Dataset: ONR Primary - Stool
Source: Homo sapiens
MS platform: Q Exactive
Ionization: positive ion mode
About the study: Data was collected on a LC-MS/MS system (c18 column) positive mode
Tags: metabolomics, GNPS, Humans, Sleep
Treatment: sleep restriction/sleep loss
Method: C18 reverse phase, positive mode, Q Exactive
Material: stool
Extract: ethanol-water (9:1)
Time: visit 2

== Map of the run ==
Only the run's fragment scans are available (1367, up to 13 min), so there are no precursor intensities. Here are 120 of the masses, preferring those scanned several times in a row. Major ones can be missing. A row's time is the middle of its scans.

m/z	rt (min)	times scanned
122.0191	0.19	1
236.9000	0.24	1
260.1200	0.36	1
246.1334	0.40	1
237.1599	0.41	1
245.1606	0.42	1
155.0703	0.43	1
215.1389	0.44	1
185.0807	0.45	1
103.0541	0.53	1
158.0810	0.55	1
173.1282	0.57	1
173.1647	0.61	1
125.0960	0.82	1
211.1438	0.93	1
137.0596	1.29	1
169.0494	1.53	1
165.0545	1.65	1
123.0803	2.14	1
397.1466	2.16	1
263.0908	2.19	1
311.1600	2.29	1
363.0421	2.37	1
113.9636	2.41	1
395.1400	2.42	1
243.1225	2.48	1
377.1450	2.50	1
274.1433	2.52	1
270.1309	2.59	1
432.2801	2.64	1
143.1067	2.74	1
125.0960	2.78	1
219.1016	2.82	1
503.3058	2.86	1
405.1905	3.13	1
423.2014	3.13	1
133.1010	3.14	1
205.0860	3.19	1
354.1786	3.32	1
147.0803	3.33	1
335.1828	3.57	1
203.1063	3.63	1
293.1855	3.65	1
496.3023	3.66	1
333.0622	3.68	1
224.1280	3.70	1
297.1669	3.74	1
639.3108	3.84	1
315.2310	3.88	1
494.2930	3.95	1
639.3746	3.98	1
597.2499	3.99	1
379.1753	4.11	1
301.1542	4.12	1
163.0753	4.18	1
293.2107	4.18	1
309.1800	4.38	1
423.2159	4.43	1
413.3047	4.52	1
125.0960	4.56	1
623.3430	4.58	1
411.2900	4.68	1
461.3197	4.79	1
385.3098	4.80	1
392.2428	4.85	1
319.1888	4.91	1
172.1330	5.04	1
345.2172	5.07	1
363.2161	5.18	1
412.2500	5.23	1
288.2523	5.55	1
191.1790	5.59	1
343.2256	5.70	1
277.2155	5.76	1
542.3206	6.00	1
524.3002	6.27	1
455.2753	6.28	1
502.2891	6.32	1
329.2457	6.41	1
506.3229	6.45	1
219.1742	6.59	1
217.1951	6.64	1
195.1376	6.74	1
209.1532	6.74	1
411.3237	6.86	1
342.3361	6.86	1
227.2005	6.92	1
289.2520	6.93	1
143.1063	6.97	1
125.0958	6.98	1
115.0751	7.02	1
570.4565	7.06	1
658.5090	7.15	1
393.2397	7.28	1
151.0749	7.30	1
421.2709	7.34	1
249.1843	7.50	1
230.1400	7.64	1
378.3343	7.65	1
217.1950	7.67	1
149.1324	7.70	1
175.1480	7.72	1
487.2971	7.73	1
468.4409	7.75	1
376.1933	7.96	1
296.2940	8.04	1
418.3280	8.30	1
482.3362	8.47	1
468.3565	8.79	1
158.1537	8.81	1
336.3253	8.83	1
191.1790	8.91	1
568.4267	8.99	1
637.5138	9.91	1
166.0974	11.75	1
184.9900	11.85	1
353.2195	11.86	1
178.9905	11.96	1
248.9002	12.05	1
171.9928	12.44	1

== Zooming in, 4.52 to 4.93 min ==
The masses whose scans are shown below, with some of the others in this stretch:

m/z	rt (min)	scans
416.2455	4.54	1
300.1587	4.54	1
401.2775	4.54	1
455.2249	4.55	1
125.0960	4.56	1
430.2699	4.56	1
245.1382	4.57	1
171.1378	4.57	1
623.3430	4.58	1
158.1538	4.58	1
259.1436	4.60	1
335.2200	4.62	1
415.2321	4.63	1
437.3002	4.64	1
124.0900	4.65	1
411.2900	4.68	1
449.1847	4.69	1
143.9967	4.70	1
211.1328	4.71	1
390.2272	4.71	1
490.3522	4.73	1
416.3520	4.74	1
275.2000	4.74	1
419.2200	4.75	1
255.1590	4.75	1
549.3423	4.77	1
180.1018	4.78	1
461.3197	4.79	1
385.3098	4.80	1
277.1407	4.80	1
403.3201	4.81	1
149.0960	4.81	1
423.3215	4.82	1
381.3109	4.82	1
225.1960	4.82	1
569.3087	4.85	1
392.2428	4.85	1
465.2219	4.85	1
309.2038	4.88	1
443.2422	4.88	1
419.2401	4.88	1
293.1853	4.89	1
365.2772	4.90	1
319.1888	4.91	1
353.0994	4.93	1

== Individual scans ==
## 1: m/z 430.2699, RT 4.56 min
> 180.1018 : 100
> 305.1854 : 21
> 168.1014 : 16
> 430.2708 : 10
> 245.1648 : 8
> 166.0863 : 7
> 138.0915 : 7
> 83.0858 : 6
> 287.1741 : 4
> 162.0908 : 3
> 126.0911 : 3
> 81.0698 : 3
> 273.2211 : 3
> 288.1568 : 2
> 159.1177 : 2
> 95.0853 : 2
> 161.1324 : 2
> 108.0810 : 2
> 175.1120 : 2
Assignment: Ion formula C24H36N3O4+; adduct and structure open. Estimated probability 0.96.
Fragment ions: 430.2708 C24H36N3O4+ precursor; 305.1854 C17H25N2O3+ (C7H11NO lost); 245.1648 C15H21N2O+ (C9H15NO3 lost); 180.1018 C10H14NO2+; 168.1014 C9H14NO2+; 166.0863 C9H12NO2+; 138.0915 C8H12NO+; 83.0858 C6H11+

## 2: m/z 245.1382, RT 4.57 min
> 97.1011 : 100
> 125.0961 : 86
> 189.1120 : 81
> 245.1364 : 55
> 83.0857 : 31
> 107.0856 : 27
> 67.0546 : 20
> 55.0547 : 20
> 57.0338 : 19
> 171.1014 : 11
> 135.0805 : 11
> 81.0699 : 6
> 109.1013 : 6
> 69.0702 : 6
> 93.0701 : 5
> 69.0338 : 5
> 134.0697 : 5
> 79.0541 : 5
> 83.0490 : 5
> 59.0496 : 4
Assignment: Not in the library, but it fragments like Diethyl 2-methyl-3-oxosuccinate (CCOC(=O)C(=O)C(C)C(=O)OCC) offset by +42.0470 = +C3H6. (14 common, 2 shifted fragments) Formula C12H20O5, [M+H]+. The link is tentative.
Fragment ions: 245.1364 C12H21O5+ precursor; 189.1120 C9H17O4+ (C3H4O lost); 171.1014 C9H15O3+ (C3H6O2 lost); 135.0805 C9H11O+; 125.0961 C8H13O+ (C4H8O4 lost); 109.1013 C8H13+ (C4H8O5 lost); 107.0856 C8H11+ (C4H10O5 lost); 97.1011 C7H13+ (C5H8O5 lost); 93.0701 C7H9+ (C5H12O5 lost); 83.0857 C6H11+ (C6H10O5 lost); 81.0699 C6H9+ (C6H12O5 lost); 79.0541 C6H7+ (C6H14O5 lost); 69.0702 C5H9+ (C7H12O5 lost); 69.0338 C4H5O+ (C8H16O4 lost); 67.0546 C5H7+ (C7H14O5 lost); 59.0496 C3H7O+ (C9H14O4 lost); 57.0338 C3H5O+ (C9H16O4 lost); 55.0547 C4H7+ (C8H14O5 lost)

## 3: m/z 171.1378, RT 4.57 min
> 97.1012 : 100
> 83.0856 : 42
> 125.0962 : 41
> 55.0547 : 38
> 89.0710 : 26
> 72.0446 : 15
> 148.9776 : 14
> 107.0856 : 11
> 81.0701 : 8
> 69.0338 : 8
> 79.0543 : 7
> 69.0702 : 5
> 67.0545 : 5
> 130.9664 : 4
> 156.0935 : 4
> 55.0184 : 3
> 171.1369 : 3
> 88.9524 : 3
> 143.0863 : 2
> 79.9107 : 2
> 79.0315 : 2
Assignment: Ion formula C10H19O2+; adduct and structure open. Estimated probability 1.00.
Fragment ions: 171.1369 C10H19O2+ precursor; 125.0962 C8H13O+ (C2H6O lost); 107.0856 C8H11+; 97.1012 C7H13+ (C3H6O2 lost); 83.0856 C6H11+ (C4H8O2 lost); 81.0701 C6H9+ (C4H10O2 lost); 79.0543 C6H7+; 69.0702 C5H9+ (C5H10O2 lost); 69.0338 C4H5O+ (C6H14O lost); 67.0545 C5H7+ (C5H12O2 lost); 55.0547 C4H7+ (C6H12O2 lost)

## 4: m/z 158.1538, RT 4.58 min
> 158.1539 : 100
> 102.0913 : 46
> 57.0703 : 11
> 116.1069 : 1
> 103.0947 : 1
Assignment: Likely formula C9H19NO ([M+H]+, ion C9H20NO+). Estimated probability 0.98.
Fragment ions: 158.1539 C9H20NO+ precursor; 102.0913 C5H12NO+ (C4H8 lost); 57.0703 C4H9+ (C5H11NO lost)

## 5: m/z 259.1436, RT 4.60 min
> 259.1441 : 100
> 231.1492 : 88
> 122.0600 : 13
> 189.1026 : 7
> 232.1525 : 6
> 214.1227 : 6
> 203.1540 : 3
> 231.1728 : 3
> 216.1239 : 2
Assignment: Ion formula C15H19N2O2+; adduct and structure open. Estimated probability 1.00.
Fragment ions: 259.1441 C15H19N2O2+ precursor; 231.1492 C14H19N2O+ (CO lost); 214.1227 C14H16NO+ (CH3NO lost); 189.1026 C11H13N2O+ (C4H6O lost); 122.0600 C7H8NO+ (C8H11NO lost)

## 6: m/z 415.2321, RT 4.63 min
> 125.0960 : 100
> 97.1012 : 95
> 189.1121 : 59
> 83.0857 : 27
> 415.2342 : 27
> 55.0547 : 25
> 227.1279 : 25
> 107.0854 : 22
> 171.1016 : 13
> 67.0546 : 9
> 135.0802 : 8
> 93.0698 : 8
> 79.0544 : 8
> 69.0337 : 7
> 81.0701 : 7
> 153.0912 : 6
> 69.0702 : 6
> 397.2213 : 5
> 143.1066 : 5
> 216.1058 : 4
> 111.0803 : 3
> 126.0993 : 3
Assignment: Ion formula C21H35O8+; adduct and structure open. Estimated probability 0.94.
Fragment ions: 415.2342 C21H35O8+ precursor; 397.2213 C21H33O7+ (H2O lost); 227.1279 C12H19O4+ (C9H16O4 lost); 189.1121 C9H17O4+; 171.1016 C9H15O3+; 153.0912 C9H13O2+; 143.1066 C8H15O2+; 135.0802 C9H11O+; 125.0960 C8H13O+; 107.0854 C8H11+; 97.1012 C7H13+; 93.0698 C7H9+; 83.0857 C6H11+; 81.0701 C6H9+; 79.0544 C6H7+; 69.0702 C5H9+; 69.0337 C4H5O+; 67.0546 C5H7+; 55.0547 C4H7+

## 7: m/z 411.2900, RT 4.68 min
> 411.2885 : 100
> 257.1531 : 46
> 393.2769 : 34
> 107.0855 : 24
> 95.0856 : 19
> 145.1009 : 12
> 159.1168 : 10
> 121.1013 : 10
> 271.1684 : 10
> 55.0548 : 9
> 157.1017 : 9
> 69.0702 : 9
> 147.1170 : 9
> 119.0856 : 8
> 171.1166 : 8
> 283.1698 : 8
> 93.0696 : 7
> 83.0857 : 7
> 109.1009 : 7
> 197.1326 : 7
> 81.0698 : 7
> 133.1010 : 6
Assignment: Ion formula C27H39O3+; adduct and structure open. Estimated probability 0.95.
Fragment ions: 411.2885 C27H39O3+ precursor; 283.1698 C19H23O2+ (C8H16O lost); 271.1684 C18H23O2+ (C9H16O lost); 257.1531 C17H21O2+ (C10H18O lost); 197.1326 C15H17+; 171.1166 C13H15+; 159.1168 C12H15+; 157.1017 C12H13+; 147.1170 C11H15+; 145.1009 C11H13+; 133.1010 C10H13+; 121.1013 C9H13+; 119.0856 C9H11+; 109.1009 C8H13+; 107.0855 C8H11+; 95.0856 C7H11+; 93.0696 C7H9+; 83.0857 C6H11+; 81.0698 C6H9+; 69.0702 C5H9+; 55.0548 C4H7+

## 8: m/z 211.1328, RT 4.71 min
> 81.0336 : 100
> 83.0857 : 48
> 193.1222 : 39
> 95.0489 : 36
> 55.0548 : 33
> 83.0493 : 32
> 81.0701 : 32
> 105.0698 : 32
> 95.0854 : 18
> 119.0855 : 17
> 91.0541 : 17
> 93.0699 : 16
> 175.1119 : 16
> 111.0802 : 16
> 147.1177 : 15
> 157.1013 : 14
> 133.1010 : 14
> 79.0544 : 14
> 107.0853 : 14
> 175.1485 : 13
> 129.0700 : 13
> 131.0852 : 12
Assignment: Ion formula C12H19O3+; adduct and structure open. Estimated probability 1.00.
Ranked candidates for C12H18O3 [M+H]+: 2-furan-octanoic acid, O=C(O)CCCCCCCc1ccco1 (0.47); other (0.53)
Fragment ions: 193.1222 C12H17O2+ (H2O lost); 175.1119 C12H15O+ (2 H2O lost); 157.1013 C12H13+ (3 H2O lost); 147.1177 C11H15+ (CH2O2 + H2O lost); 133.1010 C10H13+ (C2H6O3 lost); 131.0852 C10H11+; 129.0700 C10H9+; 119.0855 C9H11+ (C3H8O3 lost); 111.0802 C7H11O+ (C5H8O2 lost); 107.0853 C8H11+ (C4H8O3 lost); 105.0698 C8H9+ (C4H10O3 lost); 95.0854 C7H11+ (C5H8O3 lost); 95.0489 C6H7O+ (C6H12O2 lost); 93.0699 C7H9+ (C5H10O3 lost); 91.0541 C7H7+ (C5H12O3 lost); 83.0857 C6H11+ (C6H8O3 lost); 83.0493 C5H7O+ (C7H12O2 lost); 81.0701 C6H9+ (C6H10O3 lost); 81.0336 C5H5O+ (C7H14O2 lost); 79.0544 C6H7+ (C6H12O3 lost); 55.0548 C4H7+ (C8H12O3 lost)

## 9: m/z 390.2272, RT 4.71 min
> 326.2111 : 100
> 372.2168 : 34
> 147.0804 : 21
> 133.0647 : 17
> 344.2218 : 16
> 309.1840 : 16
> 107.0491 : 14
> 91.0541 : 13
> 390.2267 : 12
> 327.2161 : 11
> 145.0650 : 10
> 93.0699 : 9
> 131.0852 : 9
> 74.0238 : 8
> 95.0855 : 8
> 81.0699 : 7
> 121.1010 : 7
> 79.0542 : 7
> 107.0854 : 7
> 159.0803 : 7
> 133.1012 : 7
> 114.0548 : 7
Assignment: Ion formula C22H32NO5+; adduct and structure open. Estimated probability 1.00.
Fragment ions: 390.2267 C22H32NO5+ precursor; 372.2168 C22H30NO4+ (H2O lost); 344.2218 C21H30NO3+ (CH2O2 lost); 326.2111 C21H28NO2+ (CH2O2 + H2O lost); 309.1840 C21H25O2+; 159.0803 C11H11O+; 147.0804 C10H11O+; 145.0650 C10H9O+; 133.1012 C10H13+; 133.0647 C9H9O+; 131.0852 C10H11+; 121.1010 C9H13+; 114.0548 C5H8NO2+; 107.0854 C8H11+; 107.0491 C7H7O+; 95.0855 C7H11+; 93.0699 C7H9+; 91.0541 C7H7+; 81.0699 C6H9+; 79.0542 C6H7+; 74.0238 C2H4NO2+

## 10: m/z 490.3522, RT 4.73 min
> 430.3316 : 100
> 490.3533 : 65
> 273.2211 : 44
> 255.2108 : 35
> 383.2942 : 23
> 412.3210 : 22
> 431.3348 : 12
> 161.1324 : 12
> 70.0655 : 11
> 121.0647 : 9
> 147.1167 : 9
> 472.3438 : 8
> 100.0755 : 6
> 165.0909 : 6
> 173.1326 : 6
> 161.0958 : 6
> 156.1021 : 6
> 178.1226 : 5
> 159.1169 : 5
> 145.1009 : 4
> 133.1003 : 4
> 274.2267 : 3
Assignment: Ion formula C29H48NO5+; adduct and structure open. Estimated probability 1.00. Class: Steroids and steroid derivatives.
Fragment ions: 490.3533 C29H48NO5+ precursor; 472.3438 C29H46NO4+ (H2O lost); 430.3316 C27H44NO3+ (C2H4O2 lost); 412.3210 C27H42NO2+ (C2H6O3 lost); 383.2942 C26H39O2+ (C3H9NO3 lost); 273.2211 C19H29O+; 255.2108 C19H27+; 178.1226 C11H16NO+; 173.1326 C13H17+; 165.0909 C10H13O2+; 161.1324 C12H17+; 161.0958 C11H13O+; 159.1169 C12H15+; 156.1021 C8H14NO2+; 147.1167 C11H15+; 121.0647 C8H9O+; 100.0755 C5H10NO+; 70.0655 C4H8N+

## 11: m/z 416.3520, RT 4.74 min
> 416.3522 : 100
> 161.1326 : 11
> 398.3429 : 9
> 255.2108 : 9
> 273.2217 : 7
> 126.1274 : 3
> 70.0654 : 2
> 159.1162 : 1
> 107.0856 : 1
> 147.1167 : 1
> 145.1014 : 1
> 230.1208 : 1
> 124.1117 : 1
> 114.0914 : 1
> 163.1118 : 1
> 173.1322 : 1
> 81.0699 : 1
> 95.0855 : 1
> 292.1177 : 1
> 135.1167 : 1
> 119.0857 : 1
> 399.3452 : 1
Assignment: Neutral formula C27H45NO2 ([M+H]+); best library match Tomatidine, SMILES CC1CCC2(NC1)OC1CC3C4CCC5CC(O)CCC5(C)C4CCC3(C)C1C2C. (Lipids and lipid-like molecules / Steroids and steroid derivatives).
Fragment ions: 416.3522 C27H46NO2+ precursor; 398.3429 C27H44NO+ (H2O lost); 273.2217 C19H29O+ (C8H17NO lost); 255.2108 C19H27+ (C8H19NO2 lost); 161.1326 C12H17+; 159.1162 C12H15+; 147.1167 C11H15+; 145.1014 C11H13+; 135.1167 C10H15+; 126.1274 C8H16N+; 124.1117 C8H14N+; 114.0914 C6H12NO+; 107.0856 C8H11+; 70.0654 C4H8N+

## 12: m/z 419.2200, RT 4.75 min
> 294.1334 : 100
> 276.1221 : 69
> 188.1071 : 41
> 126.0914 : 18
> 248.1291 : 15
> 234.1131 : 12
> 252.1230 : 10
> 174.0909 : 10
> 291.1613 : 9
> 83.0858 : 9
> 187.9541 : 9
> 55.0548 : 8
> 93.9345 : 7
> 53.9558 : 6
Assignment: By mass alone: 126.0914 C7H12NO+, 83.0858 C6H11+, 55.0548 C4H7+. No formula scored well. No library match.

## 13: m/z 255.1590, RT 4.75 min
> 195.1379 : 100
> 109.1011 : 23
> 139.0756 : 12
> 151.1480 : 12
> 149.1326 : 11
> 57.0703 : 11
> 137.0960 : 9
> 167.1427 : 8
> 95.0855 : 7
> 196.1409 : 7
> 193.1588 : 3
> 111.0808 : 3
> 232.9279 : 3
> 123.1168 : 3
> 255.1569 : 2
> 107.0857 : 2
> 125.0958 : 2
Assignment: Likely formula C14H22O4 ([M+H]+, ion C14H23O4+). Estimated probability 0.90.
Fragment ions: 255.1569 C14H23O4+ precursor; 195.1379 C12H19O2+ (C2H4O2 lost); 167.1427 C11H19O+ (C3H4O3 lost); 151.1480 C11H19+ (C3H4O4 lost); 149.1326 C11H17+ (C3H6O4 lost); 139.0756 C8H11O2+ (C6H12O2 lost); 137.0960 C9H13O+ (C5H10O3 lost); 109.1011 C8H13+ (C6H10O4 lost); 95.0855 C7H11+ (C7H12O4 lost); 57.0703 C4H9+ (C10H14O4 lost)

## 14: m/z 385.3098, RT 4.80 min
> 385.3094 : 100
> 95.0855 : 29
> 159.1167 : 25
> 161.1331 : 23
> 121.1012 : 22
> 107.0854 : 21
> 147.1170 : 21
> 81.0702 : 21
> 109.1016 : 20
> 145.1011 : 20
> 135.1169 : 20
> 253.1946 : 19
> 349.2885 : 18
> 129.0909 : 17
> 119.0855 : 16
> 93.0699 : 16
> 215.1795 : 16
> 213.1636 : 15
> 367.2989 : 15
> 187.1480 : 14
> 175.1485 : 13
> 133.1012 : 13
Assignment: Ion formula C26H41O2+; adduct and structure open. Estimated probability 1.00. Class: Steroids and steroid derivatives.
Fragment ions: 385.3094 C26H41O2+ precursor; 367.2989 C26H39O+ (H2O lost); 349.2885 C26H37+ (2 H2O lost); 253.1946 C19H25+ (C7H16O2 lost); 215.1795 C16H23+ (C10H18O2 lost); 213.1636 C16H21+ (C10H20O2 lost); 187.1480 C14H19+ (C12H22O2 lost); 175.1485 C13H19+; 161.1331 C12H17+; 159.1167 C12H15+; 147.1170 C11H15+; 145.1011 C11H13+; 135.1169 C10H15+; 133.1012 C10H13+; 129.0909 C7H13O2+; 121.1012 C9H13+; 119.0855 C9H11+; 109.1016 C8H13+; 107.0854 C8H11+; 95.0855 C7H11+; 93.0699 C7H9+; 81.0702 C6H9+

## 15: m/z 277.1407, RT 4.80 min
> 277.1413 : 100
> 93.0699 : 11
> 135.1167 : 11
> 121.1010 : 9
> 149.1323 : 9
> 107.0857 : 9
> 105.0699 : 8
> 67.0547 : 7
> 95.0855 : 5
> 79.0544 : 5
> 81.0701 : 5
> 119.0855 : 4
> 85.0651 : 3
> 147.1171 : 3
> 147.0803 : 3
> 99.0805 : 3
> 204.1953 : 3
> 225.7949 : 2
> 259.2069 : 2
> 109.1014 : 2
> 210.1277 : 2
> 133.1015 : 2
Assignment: Comes out with scan 13, and the two masses fit one molecule, C14H22O4, as [M+H]+ there and [M+Na]+ here. That would make the ion C14H22NaO4+.
Fragment ions: 277.1413 C14H22NaO4+ precursor; 149.1323 C11H17+ (C3H5NaO4 lost); 147.1171 C11H15+ (C3H7NaO4 lost); 147.0803 C10H11O+; 135.1167 C10H15+ (C4H7NaO4 lost); 133.1015 C10H13+ (C4H9NaO4 lost); 121.1010 C9H13+ (C5H9NaO4 lost); 119.0855 C9H11+ (C5H11NaO4 lost); 109.1014 C8H13+ (C6H9NaO4 lost); 107.0857 C8H11+ (C6H11NaO4 lost); 105.0699 C8H9+ (C6H13NaO4 lost); 99.0805 C6H11O+ (C8H11NaO3 lost); 95.0855 C7H11+ (C7H11NaO4 lost); 93.0699 C7H9+ (C7H13NaO4 lost); 85.0651 C5H9O+ (C9H13NaO3 lost); 81.0701 C6H9+ (C8H13NaO4 lost); 79.0544 C6H7+ (C8H15NaO4 lost); 67.0547 C5H7+

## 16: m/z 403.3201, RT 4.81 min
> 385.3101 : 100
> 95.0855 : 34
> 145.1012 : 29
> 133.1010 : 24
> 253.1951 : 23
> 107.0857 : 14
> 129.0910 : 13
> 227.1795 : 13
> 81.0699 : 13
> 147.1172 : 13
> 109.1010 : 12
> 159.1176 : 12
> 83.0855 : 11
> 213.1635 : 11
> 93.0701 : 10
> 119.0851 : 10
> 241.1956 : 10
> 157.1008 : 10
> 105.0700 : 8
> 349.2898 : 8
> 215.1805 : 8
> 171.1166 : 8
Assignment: Ion formula C26H43O3+; adduct and structure open. Estimated probability 1.00. Class: Steroids and steroid derivatives.
Fragment ions: 385.3101 C26H41O2+ (H2O lost); 349.2898 C26H37+ (3 H2O lost); 241.1956 C18H25+ (C8H18O3 lost); 227.1795 C17H23+ (C9H20O3 lost); 213.1635 C16H21+ (C10H22O3 lost); 171.1166 C13H15+; 159.1176 C12H15+; 157.1008 C12H13+; 147.1172 C11H15+; 145.1012 C11H13+; 133.1010 C10H13+; 129.0910 C7H13O2+; 119.0851 C9H11+; 109.1010 C8H13+; 107.0857 C8H11+; 105.0700 C8H9+; 95.0855 C7H11+; 93.0701 C7H9+; 83.0855 C6H11+; 81.0699 C6H9+

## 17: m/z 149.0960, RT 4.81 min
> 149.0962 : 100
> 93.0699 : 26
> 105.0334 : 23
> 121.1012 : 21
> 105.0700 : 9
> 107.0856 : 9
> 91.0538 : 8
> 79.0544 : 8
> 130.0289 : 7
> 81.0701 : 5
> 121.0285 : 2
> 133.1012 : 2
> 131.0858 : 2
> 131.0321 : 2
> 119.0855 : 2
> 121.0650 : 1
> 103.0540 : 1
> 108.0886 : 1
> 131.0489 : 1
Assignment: Ion formula C10H13O+; adduct and structure open. Estimated probability 1.00.
Fragment ions: 149.0962 C10H13O+ precursor; 131.0858 C10H11+ (H2O lost); 121.1012 C9H13+ (CO lost); 121.0650 C8H9O+ (C2H4 lost); 119.0855 C9H11+ (CH2O lost); 107.0856 C8H11+ (C2H2O lost); 105.0700 C8H9+ (C2H4O lost); 105.0334 C7H5O+ (C3H8 lost); 103.0540 C8H7+ (C2H6O lost); 93.0699 C7H9+ (C3H4O lost); 91.0538 C7H7+ (C3H6O lost); 81.0701 C6H9+ (C4H4O lost); 79.0544 C6H7+ (C4H6O lost)

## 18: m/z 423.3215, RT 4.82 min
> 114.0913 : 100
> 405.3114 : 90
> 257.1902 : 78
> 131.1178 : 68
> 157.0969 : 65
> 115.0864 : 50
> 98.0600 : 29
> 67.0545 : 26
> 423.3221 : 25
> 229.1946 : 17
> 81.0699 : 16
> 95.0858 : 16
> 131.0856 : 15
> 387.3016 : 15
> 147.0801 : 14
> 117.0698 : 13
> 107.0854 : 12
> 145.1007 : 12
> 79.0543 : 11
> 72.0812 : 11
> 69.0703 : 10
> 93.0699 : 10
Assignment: Likely formula C24H42N2O4 ([M+H]+, ion C24H43N2O4+). Estimated probability 0.88.
Fragment ions: 423.3221 C24H43N2O4+ precursor; 405.3114 C24H41N2O3+ (H2O lost); 387.3016 C24H39N2O2+ (2 H2O lost); 229.1946 C17H25+ (C7H18N2O4 lost); 157.0969 C7H13N2O2+; 147.0801 C10H11O+; 145.1007 C11H13+; 131.1178 C6H15N2O+; 131.0856 C10H11+; 117.0698 C9H9+; 115.0864 C5H11N2O+; 114.0913 C6H12NO+; 107.0854 C8H11+; 98.0600 C5H8NO+; 95.0858 C7H11+; 93.0699 C7H9+; 81.0699 C6H9+; 79.0543 C6H7+; 72.0812 C4H10N+; 69.0703 C5H9+; 67.0545 C5H7+

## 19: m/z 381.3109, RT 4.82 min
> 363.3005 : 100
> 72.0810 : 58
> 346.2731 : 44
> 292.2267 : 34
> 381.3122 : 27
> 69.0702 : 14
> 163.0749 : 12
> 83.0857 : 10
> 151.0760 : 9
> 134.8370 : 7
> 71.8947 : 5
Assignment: Likely formula C22H40N2O3 ([M+H]+, ion C22H41N2O3+). Estimated probability 0.92.
Fragment ions: 381.3122 C22H41N2O3+ precursor; 363.3005 C22H39N2O2+ (H2O lost); 346.2731 C22H36NO2+ (H2O + NH3 lost); 292.2267 C18H30NO2+ (C4H11NO lost); 163.0749 C10H11O2+; 151.0760 C9H11O2+; 83.0857 C6H11+; 72.0810 C4H10N+; 69.0702 C5H9+

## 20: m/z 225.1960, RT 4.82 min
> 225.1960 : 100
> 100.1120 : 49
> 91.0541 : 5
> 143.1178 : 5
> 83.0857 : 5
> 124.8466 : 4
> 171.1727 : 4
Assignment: C13H24N2O, seen as [M+H]+; assigned to Dicyclohexylurea, O=C(NC1CCCCC1)NC1CCCCC1. Estimated probability 0.96. Class: Organic carbonic acids and derivatives.
Ranked candidates for C13H24N2O [M+H]+: Dicyclohexylurea, O=C(NC1CCCCC1)NC1CCCCC1 (0.96); other (0.04)
Fragment ions: 225.1960 C13H25N2O+ precursor; 143.1178 C7H15N2O+ (C6H10 lost); 100.1120 C6H14N+ (C7H11NO lost); 91.0541 C7H7+; 83.0857 C6H11+ (C7H14N2O lost)

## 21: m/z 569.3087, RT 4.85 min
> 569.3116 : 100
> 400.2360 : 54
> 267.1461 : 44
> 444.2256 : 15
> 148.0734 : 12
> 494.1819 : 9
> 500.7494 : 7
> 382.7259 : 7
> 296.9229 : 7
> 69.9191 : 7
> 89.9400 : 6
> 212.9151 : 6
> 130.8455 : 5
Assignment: Likely formula C32H42N4O4 ([M+Na]+, ion C32H42N4NaO4+). Estimated probability 0.75. Class: Tetrapyrroles and derivatives. This ion alone may not settle the call.
Fragment ions: 569.3116 C32H42N4NaO4+ precursor; 444.2256 C25H31N3NaO3+ (C7H11NO lost); 400.2360 C24H31N3NaO+ (C8H11NO3 lost); 148.0734 C7H11NNaO+

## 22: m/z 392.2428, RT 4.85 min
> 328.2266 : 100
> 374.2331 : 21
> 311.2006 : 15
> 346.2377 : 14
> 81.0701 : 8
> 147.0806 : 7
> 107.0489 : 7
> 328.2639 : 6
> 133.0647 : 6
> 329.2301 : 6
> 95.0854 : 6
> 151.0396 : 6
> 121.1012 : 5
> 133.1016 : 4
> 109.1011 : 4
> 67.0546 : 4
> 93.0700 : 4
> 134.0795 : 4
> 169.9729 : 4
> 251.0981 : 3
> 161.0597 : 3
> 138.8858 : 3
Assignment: Likely formula C22H33NO5 ([M+H]+, ion C22H34NO5+). Estimated probability 0.82.
Fragment ions: 374.2331 C22H32NO4+ (H2O lost); 346.2377 C21H32NO3+ (CH2O2 lost); 328.2266 C21H30NO2+ (CH2O2 + H2O lost); 311.2006 C21H27O2+; 151.0396 C8H7O3+; 147.0806 C10H11O+; 133.1016 C10H13+; 133.0647 C9H9O+; 121.1012 C9H13+; 109.1011 C8H13+; 107.0489 C7H7O+; 95.0854 C7H11+; 81.0701 C6H9+

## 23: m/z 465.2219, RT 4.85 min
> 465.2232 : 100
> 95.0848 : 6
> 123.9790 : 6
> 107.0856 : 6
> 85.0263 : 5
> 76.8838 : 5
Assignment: Best ion formula, uncertain: C26H34NaO6+. This ion alone may not settle the call. Estimated probability 0.60.
Fragment ions: 465.2232 C26H34NaO6+ precursor; 107.0856 C8H11+; 95.0848 C7H11+; 85.0263 C2H6NaO2+

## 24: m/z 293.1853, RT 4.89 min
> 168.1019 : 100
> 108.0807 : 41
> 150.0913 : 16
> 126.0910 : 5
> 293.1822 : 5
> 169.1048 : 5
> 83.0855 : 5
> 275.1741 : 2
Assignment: Ion formula C16H25N2O3+; adduct and structure open. Estimated probability 0.98.
Fragment ions: 168.1019 C9H14NO2+ (C7H11NO lost); 150.0913 C9H12NO+ (C7H13NO2 lost); 126.0910 C7H12NO+ (C9H13NO2 lost); 108.0807 C7H10N+ (C9H15NO3 lost); 83.0855 C6H11+

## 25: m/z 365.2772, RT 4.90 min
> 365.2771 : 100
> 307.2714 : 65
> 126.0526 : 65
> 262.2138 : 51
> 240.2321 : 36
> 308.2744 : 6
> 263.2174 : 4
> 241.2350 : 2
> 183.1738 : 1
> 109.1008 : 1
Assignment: Lauramidopropyl betaine, CCCCCCCCCCCC(=O)NCCC[N+](C)(C)CC(=O)[O-] or a close isomer (C19H38N2O3, [M+Na]+). Estimated probability 0.94. Class: Carboxylic acids and derivatives.
Fragment ions: 365.2771 C19H38N2NaO3+ precursor; 307.2714 C17H36N2NaO+ (C2H2O2 lost); 262.2138 C15H29NNaO+ (C4H9NO2 lost); 240.2321 C15H30NO+ (C4H8NNaO2 lost); 126.0526 C4H9NNaO2+

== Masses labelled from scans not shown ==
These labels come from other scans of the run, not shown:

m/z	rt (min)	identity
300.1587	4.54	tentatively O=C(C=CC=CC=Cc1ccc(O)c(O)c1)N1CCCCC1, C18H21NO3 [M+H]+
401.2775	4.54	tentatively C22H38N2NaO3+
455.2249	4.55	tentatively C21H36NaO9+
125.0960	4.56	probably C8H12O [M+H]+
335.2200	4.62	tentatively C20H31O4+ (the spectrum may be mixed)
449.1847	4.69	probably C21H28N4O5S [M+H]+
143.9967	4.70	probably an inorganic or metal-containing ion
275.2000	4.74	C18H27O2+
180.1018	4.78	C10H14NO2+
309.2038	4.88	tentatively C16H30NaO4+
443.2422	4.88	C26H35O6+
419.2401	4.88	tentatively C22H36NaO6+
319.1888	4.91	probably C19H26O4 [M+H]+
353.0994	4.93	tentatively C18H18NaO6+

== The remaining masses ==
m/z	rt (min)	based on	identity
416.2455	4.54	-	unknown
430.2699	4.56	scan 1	C24H36N3O4+
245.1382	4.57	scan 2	probably C12H20O5 [M+H]+
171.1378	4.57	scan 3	C10H19O2+
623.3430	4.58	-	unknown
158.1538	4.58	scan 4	probably C9H19NO [M+H]+
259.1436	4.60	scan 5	C15H19N2O2+
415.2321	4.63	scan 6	C21H35O8+
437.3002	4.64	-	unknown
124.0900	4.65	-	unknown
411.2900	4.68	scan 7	C27H39O3+
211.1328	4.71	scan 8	C12H19O3+
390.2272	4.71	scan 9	C22H32NO5+
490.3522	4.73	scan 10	C29H48NO5+
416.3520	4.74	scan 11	putatively Tomatidine, C27H45NO2 [M+H]+
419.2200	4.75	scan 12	unknown
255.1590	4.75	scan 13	probably C14H22O4 [M+H]+
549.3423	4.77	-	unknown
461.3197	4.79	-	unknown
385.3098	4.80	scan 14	C26H41O2+
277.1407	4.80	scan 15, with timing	probably [M+Na]+ of the molecule that gives 255.1590 (C14H22O4)
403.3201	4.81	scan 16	C26H43O3+
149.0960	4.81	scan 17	C10H13O+
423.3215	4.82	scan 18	probably C24H42N2O4 [M+H]+
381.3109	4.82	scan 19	probably C22H40N2O3 [M+H]+
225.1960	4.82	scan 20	Dicyclohexylurea, C13H24N2O [M+H]+, usually a lab contaminant
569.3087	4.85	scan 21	probably C32H42N4O4 [M+Na]+
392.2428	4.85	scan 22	probably C22H33NO5 [M+H]+
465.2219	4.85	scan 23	tentatively C26H34NaO6+
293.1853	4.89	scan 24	C16H25N2O3+
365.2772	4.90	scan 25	Lauramidopropyl betaine or an isomer, C19H38N2O3 [M+Na]+, usually a lab contaminant

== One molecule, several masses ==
- At 4.75 min, 2 masses probably come from one molecule, C14H22O4: 255.1590 [M+H]+ and 277.1407 [M+Na]+.